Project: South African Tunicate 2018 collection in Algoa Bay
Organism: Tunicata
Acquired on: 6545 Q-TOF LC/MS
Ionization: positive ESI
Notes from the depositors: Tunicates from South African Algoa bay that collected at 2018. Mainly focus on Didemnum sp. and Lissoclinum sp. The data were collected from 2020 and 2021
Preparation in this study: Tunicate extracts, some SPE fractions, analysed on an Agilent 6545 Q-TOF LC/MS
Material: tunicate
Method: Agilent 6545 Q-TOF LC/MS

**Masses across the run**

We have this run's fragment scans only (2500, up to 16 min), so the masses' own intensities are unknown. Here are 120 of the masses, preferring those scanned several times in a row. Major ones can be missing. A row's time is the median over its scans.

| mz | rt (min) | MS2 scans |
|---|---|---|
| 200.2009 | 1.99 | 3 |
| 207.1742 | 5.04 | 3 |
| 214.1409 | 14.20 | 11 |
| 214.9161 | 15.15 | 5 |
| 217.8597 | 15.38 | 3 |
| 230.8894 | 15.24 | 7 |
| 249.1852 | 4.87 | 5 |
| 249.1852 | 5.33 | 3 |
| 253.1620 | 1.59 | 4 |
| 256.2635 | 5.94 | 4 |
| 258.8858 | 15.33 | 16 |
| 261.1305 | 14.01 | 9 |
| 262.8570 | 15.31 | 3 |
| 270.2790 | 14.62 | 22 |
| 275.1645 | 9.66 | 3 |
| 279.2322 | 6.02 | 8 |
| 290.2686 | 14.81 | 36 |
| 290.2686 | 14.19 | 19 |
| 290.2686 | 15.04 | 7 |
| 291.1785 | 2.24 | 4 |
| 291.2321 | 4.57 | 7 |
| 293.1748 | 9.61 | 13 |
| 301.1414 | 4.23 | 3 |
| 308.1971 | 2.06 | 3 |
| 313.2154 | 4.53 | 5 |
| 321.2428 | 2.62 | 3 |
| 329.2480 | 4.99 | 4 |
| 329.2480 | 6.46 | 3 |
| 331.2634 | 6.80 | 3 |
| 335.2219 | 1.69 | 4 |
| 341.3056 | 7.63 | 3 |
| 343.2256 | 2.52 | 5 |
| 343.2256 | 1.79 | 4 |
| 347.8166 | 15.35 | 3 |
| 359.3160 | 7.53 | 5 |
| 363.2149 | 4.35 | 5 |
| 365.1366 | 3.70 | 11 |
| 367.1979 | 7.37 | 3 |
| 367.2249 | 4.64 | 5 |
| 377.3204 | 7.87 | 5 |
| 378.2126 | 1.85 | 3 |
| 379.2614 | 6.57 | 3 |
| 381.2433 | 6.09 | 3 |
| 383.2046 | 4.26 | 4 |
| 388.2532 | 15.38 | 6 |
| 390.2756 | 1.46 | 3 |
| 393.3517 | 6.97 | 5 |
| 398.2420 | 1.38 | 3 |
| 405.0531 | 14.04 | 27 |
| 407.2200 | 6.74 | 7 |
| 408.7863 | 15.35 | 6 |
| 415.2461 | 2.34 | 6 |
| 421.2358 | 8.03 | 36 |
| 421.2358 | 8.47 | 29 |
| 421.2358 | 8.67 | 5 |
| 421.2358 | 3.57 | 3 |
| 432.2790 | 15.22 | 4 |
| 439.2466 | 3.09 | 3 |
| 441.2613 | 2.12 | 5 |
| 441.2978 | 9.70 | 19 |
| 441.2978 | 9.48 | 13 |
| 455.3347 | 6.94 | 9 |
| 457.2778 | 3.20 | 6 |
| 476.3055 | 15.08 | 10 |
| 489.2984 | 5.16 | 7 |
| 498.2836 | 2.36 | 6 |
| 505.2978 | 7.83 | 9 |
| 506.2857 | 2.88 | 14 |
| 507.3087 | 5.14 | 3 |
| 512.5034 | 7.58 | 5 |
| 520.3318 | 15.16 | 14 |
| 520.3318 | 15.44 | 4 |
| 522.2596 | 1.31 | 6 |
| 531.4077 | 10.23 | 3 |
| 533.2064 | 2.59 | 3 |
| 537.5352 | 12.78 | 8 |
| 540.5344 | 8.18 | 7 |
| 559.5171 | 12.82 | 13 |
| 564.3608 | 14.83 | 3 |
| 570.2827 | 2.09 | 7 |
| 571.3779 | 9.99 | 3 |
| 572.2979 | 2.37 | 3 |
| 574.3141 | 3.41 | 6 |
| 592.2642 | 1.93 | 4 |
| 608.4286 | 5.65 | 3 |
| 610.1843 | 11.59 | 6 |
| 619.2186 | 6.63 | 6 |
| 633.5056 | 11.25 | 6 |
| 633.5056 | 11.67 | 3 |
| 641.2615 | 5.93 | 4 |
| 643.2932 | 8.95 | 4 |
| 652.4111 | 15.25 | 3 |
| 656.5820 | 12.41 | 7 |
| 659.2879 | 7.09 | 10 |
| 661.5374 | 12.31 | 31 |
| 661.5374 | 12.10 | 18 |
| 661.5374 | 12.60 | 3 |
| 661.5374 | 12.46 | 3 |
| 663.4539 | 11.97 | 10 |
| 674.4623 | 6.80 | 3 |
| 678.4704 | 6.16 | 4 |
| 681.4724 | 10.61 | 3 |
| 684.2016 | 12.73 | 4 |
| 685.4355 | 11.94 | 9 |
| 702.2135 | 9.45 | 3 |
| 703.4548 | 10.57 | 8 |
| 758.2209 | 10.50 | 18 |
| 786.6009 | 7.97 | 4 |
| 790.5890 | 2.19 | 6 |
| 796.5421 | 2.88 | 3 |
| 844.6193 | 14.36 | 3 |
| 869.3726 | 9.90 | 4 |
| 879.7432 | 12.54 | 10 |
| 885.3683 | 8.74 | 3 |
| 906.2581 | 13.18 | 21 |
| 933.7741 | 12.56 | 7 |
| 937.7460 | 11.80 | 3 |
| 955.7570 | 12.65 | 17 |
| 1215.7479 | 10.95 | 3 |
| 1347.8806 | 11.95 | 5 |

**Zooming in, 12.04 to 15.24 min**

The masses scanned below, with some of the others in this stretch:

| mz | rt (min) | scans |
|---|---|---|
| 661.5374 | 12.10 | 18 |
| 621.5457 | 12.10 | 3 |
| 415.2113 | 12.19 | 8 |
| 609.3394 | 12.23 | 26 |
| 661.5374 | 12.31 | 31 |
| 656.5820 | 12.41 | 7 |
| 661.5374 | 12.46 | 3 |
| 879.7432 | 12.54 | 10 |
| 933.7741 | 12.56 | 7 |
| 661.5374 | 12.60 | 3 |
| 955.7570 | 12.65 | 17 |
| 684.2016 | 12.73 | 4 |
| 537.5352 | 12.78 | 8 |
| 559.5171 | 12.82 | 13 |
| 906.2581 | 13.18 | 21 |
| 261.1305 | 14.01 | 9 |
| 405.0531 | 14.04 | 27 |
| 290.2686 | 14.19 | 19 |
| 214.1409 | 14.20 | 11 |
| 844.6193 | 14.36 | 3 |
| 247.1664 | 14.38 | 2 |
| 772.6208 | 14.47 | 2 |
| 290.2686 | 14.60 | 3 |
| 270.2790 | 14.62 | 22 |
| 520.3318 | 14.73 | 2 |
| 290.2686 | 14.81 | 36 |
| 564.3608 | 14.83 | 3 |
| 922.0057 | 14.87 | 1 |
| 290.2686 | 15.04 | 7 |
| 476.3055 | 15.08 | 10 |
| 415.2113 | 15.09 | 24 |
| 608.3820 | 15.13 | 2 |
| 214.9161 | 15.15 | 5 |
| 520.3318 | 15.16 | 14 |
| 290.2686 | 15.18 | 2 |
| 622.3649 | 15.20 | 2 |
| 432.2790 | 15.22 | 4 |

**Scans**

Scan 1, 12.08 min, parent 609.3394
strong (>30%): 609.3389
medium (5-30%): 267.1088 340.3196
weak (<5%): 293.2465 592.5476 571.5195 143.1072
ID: Tentatively Cc1cc(CCC(=O)OCCOCCOCCOC(=O)CCc2cc(C)c(O)c(C(C)(C)C)c2)cc(C(C)(C)C)c1O (C34H50O8, [M+Na]+). This ion alone may not settle the call.
Peak formulas, by exact mass: 609.3389 precursor; 267.1088 C10H19O8+; 143.1072 C8H15O2+

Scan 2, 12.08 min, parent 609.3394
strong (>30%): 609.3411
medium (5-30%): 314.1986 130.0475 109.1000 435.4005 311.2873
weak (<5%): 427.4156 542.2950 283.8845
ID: The ion is C34H50NaO8+. This ion alone may not settle the call.

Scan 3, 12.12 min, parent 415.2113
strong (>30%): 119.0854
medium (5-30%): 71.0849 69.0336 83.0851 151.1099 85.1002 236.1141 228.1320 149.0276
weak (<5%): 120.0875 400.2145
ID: Tentatively Austinoneol, C=C1C2(C)CC3=C(C)C4(C=CC(=O)OC4(C)C)CCC3(C)C1(C(=O)OC)C(=O)C2O (C24H30O6, [M+H]+).
Peak formulas, by exact mass: 119.0854 C9H11+; 85.1002 C6H13+; 83.0851 C6H11+; 71.0849 C5H11+; 69.0336 C4H5O+
Candidates for C24H30O6 [M+H]+, with the chance of each: Austinoneol, C=C1C2(C)CC3=C(C)C4(C=CC(=O)OC4(C)C)CCC3(C)C1(C(=O)OC)C(=O)C2O, p=0.57; something else, p=0.43

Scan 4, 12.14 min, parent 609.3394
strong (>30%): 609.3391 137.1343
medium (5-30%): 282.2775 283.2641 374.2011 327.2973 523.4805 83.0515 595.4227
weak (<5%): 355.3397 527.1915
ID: Ion formula probably C32H45N6O6+. A better scan would help confirm this.

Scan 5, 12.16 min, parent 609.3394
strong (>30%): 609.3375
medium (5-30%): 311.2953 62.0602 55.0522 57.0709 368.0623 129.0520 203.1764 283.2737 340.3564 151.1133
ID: Ion formula probably C32H45N6O6+. A better scan would help confirm this.
Peak formulas, by exact mass: 609.3375 precursor; 368.0623 C16H10N5O6+; 311.2953 C20H39O2+; 283.2737 C17H35N2O+; 203.1764 C10H23N2O2+; 62.0602 C2H8NO+

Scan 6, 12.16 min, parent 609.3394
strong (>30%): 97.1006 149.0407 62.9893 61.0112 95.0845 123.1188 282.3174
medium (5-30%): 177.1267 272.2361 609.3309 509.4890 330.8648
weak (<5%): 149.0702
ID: Ion formula probably C32H45N6O6+. A better scan would help confirm this.
Peak formulas, by exact mass: 272.2361 C19H30N+; 177.1267 C12H17O+; 97.1006 C7H13+; 95.0845 C7H11+

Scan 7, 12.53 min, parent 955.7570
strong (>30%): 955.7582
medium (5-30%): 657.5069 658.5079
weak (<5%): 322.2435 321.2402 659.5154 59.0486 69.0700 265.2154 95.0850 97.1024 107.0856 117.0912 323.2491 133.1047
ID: C57H104NaO9+; most likely C57H104O9 as [M+Na]+. No structure assigned. Likely class: Glycerolipids.
Peak formulas, by exact mass: 955.7582 precursor; 321.2402 C18H34NaO3+; 265.2154 C17H29O2+; 107.0856 C8H11+; 95.0850 C7H11+; 69.0700 C5H9+; 59.0486 C3H7O+

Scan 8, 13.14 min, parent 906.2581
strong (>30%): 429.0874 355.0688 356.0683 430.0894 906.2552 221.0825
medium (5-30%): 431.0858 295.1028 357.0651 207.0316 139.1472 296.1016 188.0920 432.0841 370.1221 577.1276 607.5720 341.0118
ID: Likely siloxane background ion.

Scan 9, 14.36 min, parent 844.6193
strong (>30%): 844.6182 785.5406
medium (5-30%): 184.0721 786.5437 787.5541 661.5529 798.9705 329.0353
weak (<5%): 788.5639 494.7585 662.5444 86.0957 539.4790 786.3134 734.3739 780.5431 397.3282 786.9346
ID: C48H88NNaO7P+; most likely C48H88NO7P as [M+Na]+. No structure assigned. Likely class: Glycerophospholipids.
Peak formulas, by exact mass: 844.6182 precursor; 785.5406 C45H79NaO7P+ (loss of C3H9N); 397.3282 C22H46NaO4+; 86.0957 C5H12N+

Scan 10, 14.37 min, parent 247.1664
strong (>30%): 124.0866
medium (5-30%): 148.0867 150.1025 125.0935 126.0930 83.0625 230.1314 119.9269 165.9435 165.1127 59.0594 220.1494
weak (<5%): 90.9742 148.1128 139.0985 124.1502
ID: The ion is C12H19N6+.
Peak formulas, by exact mass: 165.1127 C8H13N4+ (loss of C4H6N2); 150.1025 C8H12N3+ (loss of C4H7N3); 148.0867 C8H10N3+ (loss of C4H9N3); 124.0866 C6H10N3+; 59.0594 C2H7N2+

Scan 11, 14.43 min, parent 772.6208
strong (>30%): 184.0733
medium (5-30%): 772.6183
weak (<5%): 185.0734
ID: Lipid: PC O-36:2 (C44H86NO7P, [M+H]+).
Peak formulas, by exact mass: 772.6183 precursor; 184.0733 C5H15NO4P+

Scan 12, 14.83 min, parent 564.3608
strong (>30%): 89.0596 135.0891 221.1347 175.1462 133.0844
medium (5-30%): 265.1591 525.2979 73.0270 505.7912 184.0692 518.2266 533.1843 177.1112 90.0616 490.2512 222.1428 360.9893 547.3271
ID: Ion formula probably C24H54NO13+.

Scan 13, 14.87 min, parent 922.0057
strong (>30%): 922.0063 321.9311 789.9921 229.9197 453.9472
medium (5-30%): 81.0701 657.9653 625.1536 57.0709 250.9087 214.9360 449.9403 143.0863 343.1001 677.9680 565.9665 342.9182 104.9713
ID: Small ions: 143.0863 C11H11+, 81.0701 C6H9+.

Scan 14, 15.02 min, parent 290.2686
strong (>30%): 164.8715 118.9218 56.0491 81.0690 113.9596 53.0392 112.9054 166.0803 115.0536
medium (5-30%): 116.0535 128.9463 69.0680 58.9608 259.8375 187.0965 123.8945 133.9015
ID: Ion formula probably C16H36NO3+. A better scan would help confirm this. Much of the strong signal is not assigned to this ion.

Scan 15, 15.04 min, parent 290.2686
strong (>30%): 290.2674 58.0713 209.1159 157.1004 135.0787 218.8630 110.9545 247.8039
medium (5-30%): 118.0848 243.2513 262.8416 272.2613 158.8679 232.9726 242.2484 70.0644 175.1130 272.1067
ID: Ion formula probably C16H36NO3+. A better scan would help confirm this. Much of the strong signal is not assigned to this ion.

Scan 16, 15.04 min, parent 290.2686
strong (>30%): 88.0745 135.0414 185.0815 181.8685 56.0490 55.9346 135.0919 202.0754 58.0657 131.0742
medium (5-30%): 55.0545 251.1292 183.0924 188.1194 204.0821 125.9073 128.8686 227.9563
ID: The ion is C16H36NO3+. A better scan would help confirm this. Much of the strong signal is not assigned to this ion.

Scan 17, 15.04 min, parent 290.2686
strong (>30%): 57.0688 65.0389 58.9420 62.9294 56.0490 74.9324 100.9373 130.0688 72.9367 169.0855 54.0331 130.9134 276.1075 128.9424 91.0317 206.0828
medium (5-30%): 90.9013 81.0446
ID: Ion formula probably C16H36NO3+. A better scan would help confirm this. Much of the strong signal is not assigned to this ion.

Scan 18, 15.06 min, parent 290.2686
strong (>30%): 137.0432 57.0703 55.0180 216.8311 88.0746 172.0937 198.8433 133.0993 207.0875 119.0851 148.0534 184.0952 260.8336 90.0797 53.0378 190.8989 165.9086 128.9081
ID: Ion formula probably C16H36NO3+. A better scan would help confirm this. Much of the strong signal is not assigned to this ion.

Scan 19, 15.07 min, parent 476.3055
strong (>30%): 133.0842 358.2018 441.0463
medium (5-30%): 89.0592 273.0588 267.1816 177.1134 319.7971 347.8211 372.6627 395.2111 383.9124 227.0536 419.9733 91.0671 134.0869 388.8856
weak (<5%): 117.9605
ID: Ion formula probably C20H46NO11+. Much of the strong signal is not assigned to this ion.

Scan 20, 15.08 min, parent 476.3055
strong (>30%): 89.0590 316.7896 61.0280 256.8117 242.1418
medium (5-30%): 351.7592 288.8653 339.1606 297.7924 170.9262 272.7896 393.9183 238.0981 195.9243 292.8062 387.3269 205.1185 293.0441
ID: Ion formula probably C20H46NO11+. A better scan would help confirm this. Much of the strong signal is not assigned to this ion.

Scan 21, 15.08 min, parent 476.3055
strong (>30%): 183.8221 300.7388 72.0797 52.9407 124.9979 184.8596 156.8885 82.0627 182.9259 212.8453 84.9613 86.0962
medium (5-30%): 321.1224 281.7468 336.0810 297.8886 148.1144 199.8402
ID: Ion formula probably C20H46NO11+. A better scan would help confirm this. Much of the strong signal is not assigned to this ion.

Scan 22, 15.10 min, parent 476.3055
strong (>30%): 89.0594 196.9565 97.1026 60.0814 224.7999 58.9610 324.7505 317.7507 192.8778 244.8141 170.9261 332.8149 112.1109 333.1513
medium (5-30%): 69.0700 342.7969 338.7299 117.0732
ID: Ion formula probably C20H46NO11+. A better scan would help confirm this. Much of the strong signal is not assigned to this ion.

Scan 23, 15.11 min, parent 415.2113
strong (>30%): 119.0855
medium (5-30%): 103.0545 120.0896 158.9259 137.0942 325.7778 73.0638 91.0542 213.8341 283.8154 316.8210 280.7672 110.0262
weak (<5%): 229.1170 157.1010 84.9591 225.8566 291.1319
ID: C24H31O6+; most likely C24H30O6 as [M+H]+. No structure assigned.
Peak formulas, by exact mass: 157.1010 C12H13+; 119.0855 C9H11+; 103.0545 C8H7+; 91.0542 C7H7+; 73.0638 C4H9O+

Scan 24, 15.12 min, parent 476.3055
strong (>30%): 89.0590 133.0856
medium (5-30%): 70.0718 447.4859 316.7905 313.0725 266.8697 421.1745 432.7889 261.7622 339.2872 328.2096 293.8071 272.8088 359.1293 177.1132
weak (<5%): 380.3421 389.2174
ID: [M+NH4]+ of C20H42O11, probably decaethylene glycol, OCCOCCOCCOCCOCCOCCOCCOCCOCCOCCO. Much of the strong signal is not assigned to this ion.

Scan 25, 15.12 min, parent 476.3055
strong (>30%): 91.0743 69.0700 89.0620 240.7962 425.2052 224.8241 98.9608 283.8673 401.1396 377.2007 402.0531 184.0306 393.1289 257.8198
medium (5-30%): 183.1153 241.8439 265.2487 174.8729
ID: Ion formula probably C20H46NO11+. A better scan would help confirm this. Much of the strong signal is not assigned to this ion.

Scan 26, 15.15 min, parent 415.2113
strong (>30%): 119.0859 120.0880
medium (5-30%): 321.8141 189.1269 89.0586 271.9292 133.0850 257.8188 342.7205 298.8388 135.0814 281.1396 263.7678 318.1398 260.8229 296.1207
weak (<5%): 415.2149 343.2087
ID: Ion formula probably C24H31O6+.
Peak formulas, by exact mass: 415.2149 precursor; 281.1396 C15H21O5+; 189.1269 C13H17O+; 119.0859 C9H11+

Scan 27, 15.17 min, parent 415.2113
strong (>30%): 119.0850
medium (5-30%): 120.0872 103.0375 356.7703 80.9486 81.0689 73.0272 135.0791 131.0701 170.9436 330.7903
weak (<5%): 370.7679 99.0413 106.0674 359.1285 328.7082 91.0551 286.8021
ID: C24H31O6+; most likely C24H30O6 as [M+H]+. No structure assigned.
Peak formulas, by exact mass: 131.0701 C6H11O3+; 119.0850 C9H11+; 81.0689 C6H9+

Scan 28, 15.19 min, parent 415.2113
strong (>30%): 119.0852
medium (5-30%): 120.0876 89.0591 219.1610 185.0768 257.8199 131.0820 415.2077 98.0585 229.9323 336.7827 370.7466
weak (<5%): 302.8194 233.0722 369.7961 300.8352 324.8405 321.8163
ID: Ion formula probably C24H31O6+.
Peak formulas, by exact mass: 415.2077 precursor; 119.0852 C9H11+

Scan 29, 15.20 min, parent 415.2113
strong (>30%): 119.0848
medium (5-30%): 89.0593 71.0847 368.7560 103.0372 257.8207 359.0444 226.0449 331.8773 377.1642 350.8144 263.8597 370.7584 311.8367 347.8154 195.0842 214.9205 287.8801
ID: Ion formula probably C24H31O6+.
Peak formulas, by exact mass: 119.0848 C9H11+; 71.0847 C5H11+
Candidates, with the chance of each: Schizandrin, COc1cc2c(c(OC)c1OC)-c1c(cc(OC)c(OC)c1OC)CC(C)(O)C(C)C2 as [M+H-H2O]+, p=0.19; Dimethyldibenzylidene sorbitol, Cc1ccc(C2OC3COC(c4ccc(C)c(C)c4)OC3C(C(O)CO)O2)cc1C as [M+H]+, p=0.05; CCc1ccc(C2OC3COC(c4ccc(CC)cc4)OC3C(C(O)CO)O2)cc1 as [M+H]+, p=0.04; something else, p=0.72

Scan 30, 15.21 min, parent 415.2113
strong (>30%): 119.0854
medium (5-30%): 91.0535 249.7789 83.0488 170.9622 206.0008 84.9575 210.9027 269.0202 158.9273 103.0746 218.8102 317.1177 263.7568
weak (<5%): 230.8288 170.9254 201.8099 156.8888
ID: Ion formula probably C24H31O6+.
Peak formulas, by exact mass: 317.1177 C21H17O3+; 119.0854 C9H11+; 103.0746 C5H11O2+; 91.0535 C7H7+; 83.0488 C5H7O+
Candidates, with the chance of each: Dimethyldibenzylidene sorbitol, Cc1ccc(C2OC3COC(c4ccc(C)c(C)c4)OC3C(C(O)CO)O2)cc1C as [M+H]+, p=0.15; Schizandrin, COc1cc2c(c(OC)c1OC)-c1c(cc(OC)c(OC)c1OC)CC(C)(O)C(C)C2 as [M+H-H2O]+, p=0.07; CCc1ccc(C2OC3COC(c4ccc(CC)cc4)OC3C(C(O)CO)O2)cc1 as [M+H]+, p=0.04; something else, p=0.74

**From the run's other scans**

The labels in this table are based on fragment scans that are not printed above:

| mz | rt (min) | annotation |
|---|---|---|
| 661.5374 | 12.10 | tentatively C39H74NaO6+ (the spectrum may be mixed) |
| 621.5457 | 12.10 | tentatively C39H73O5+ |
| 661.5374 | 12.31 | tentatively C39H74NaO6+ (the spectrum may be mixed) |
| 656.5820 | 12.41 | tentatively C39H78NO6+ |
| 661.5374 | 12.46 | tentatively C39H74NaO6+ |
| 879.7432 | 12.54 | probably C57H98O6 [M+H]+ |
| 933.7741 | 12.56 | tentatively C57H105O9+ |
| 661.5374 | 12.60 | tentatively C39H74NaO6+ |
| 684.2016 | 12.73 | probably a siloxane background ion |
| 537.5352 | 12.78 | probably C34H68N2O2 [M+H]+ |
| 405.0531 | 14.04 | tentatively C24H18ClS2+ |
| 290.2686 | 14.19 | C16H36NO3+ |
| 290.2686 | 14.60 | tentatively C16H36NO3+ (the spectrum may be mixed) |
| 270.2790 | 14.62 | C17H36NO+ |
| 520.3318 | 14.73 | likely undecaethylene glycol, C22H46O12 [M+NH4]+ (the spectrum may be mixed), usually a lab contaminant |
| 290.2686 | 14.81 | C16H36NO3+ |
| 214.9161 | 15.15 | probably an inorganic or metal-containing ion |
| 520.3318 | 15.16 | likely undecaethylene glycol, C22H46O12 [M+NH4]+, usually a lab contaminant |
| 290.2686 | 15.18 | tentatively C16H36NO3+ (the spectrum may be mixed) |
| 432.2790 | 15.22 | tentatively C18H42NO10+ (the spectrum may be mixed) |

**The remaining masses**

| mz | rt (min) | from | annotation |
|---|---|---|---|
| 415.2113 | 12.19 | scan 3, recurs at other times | tentatively Austinoneol, C24H30O6 [M+H]+ (perhaps background, or a peak's tail) |
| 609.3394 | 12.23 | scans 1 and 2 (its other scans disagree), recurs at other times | tentatively Cc1cc(CCC(=O)OCCOCCOCCOC(=O)CCc2cc(C)c(O)c(C(C)(C)C)c2)cc(C(C)(C)C)c1O, C34H50O8 [M+Na]+, usually a lab contaminant (perhaps background, or a peak's tail) |
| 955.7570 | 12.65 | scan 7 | probably C57H104O9 [M+Na]+ |
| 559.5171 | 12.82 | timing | probably [M+Na]+ of the molecule that gives 537.5352 (C34H68N2O2) |
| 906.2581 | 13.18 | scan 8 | probably a siloxane background ion |
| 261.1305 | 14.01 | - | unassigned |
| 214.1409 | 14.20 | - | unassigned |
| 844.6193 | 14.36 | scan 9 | probably C48H88NO7P [M+Na]+ |
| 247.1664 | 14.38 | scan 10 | C12H19N6+ |
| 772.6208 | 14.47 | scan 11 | PC O-36:2, C44H86NO7P [M+H]+ |
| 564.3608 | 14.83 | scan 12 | tentatively C24H54NO13+ |
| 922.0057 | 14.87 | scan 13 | unassigned |
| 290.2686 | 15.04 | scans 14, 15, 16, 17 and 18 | tentatively C16H36NO3+ (the spectrum may be mixed) |
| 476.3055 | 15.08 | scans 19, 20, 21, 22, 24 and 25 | likely decaethylene glycol, C20H42O11 [M+NH4]+ (the spectrum may be mixed), usually a lab contaminant |
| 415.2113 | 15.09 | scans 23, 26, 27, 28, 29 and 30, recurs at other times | probably C24H30O6 [M+H]+ (perhaps background, or a peak's tail) |
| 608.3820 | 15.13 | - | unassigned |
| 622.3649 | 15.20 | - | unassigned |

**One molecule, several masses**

- At 12.78 min, 2 masses probably come from one molecule, C34H68N2O2: 537.5352 [M+H]+ and 559.5171 [M+Na]+.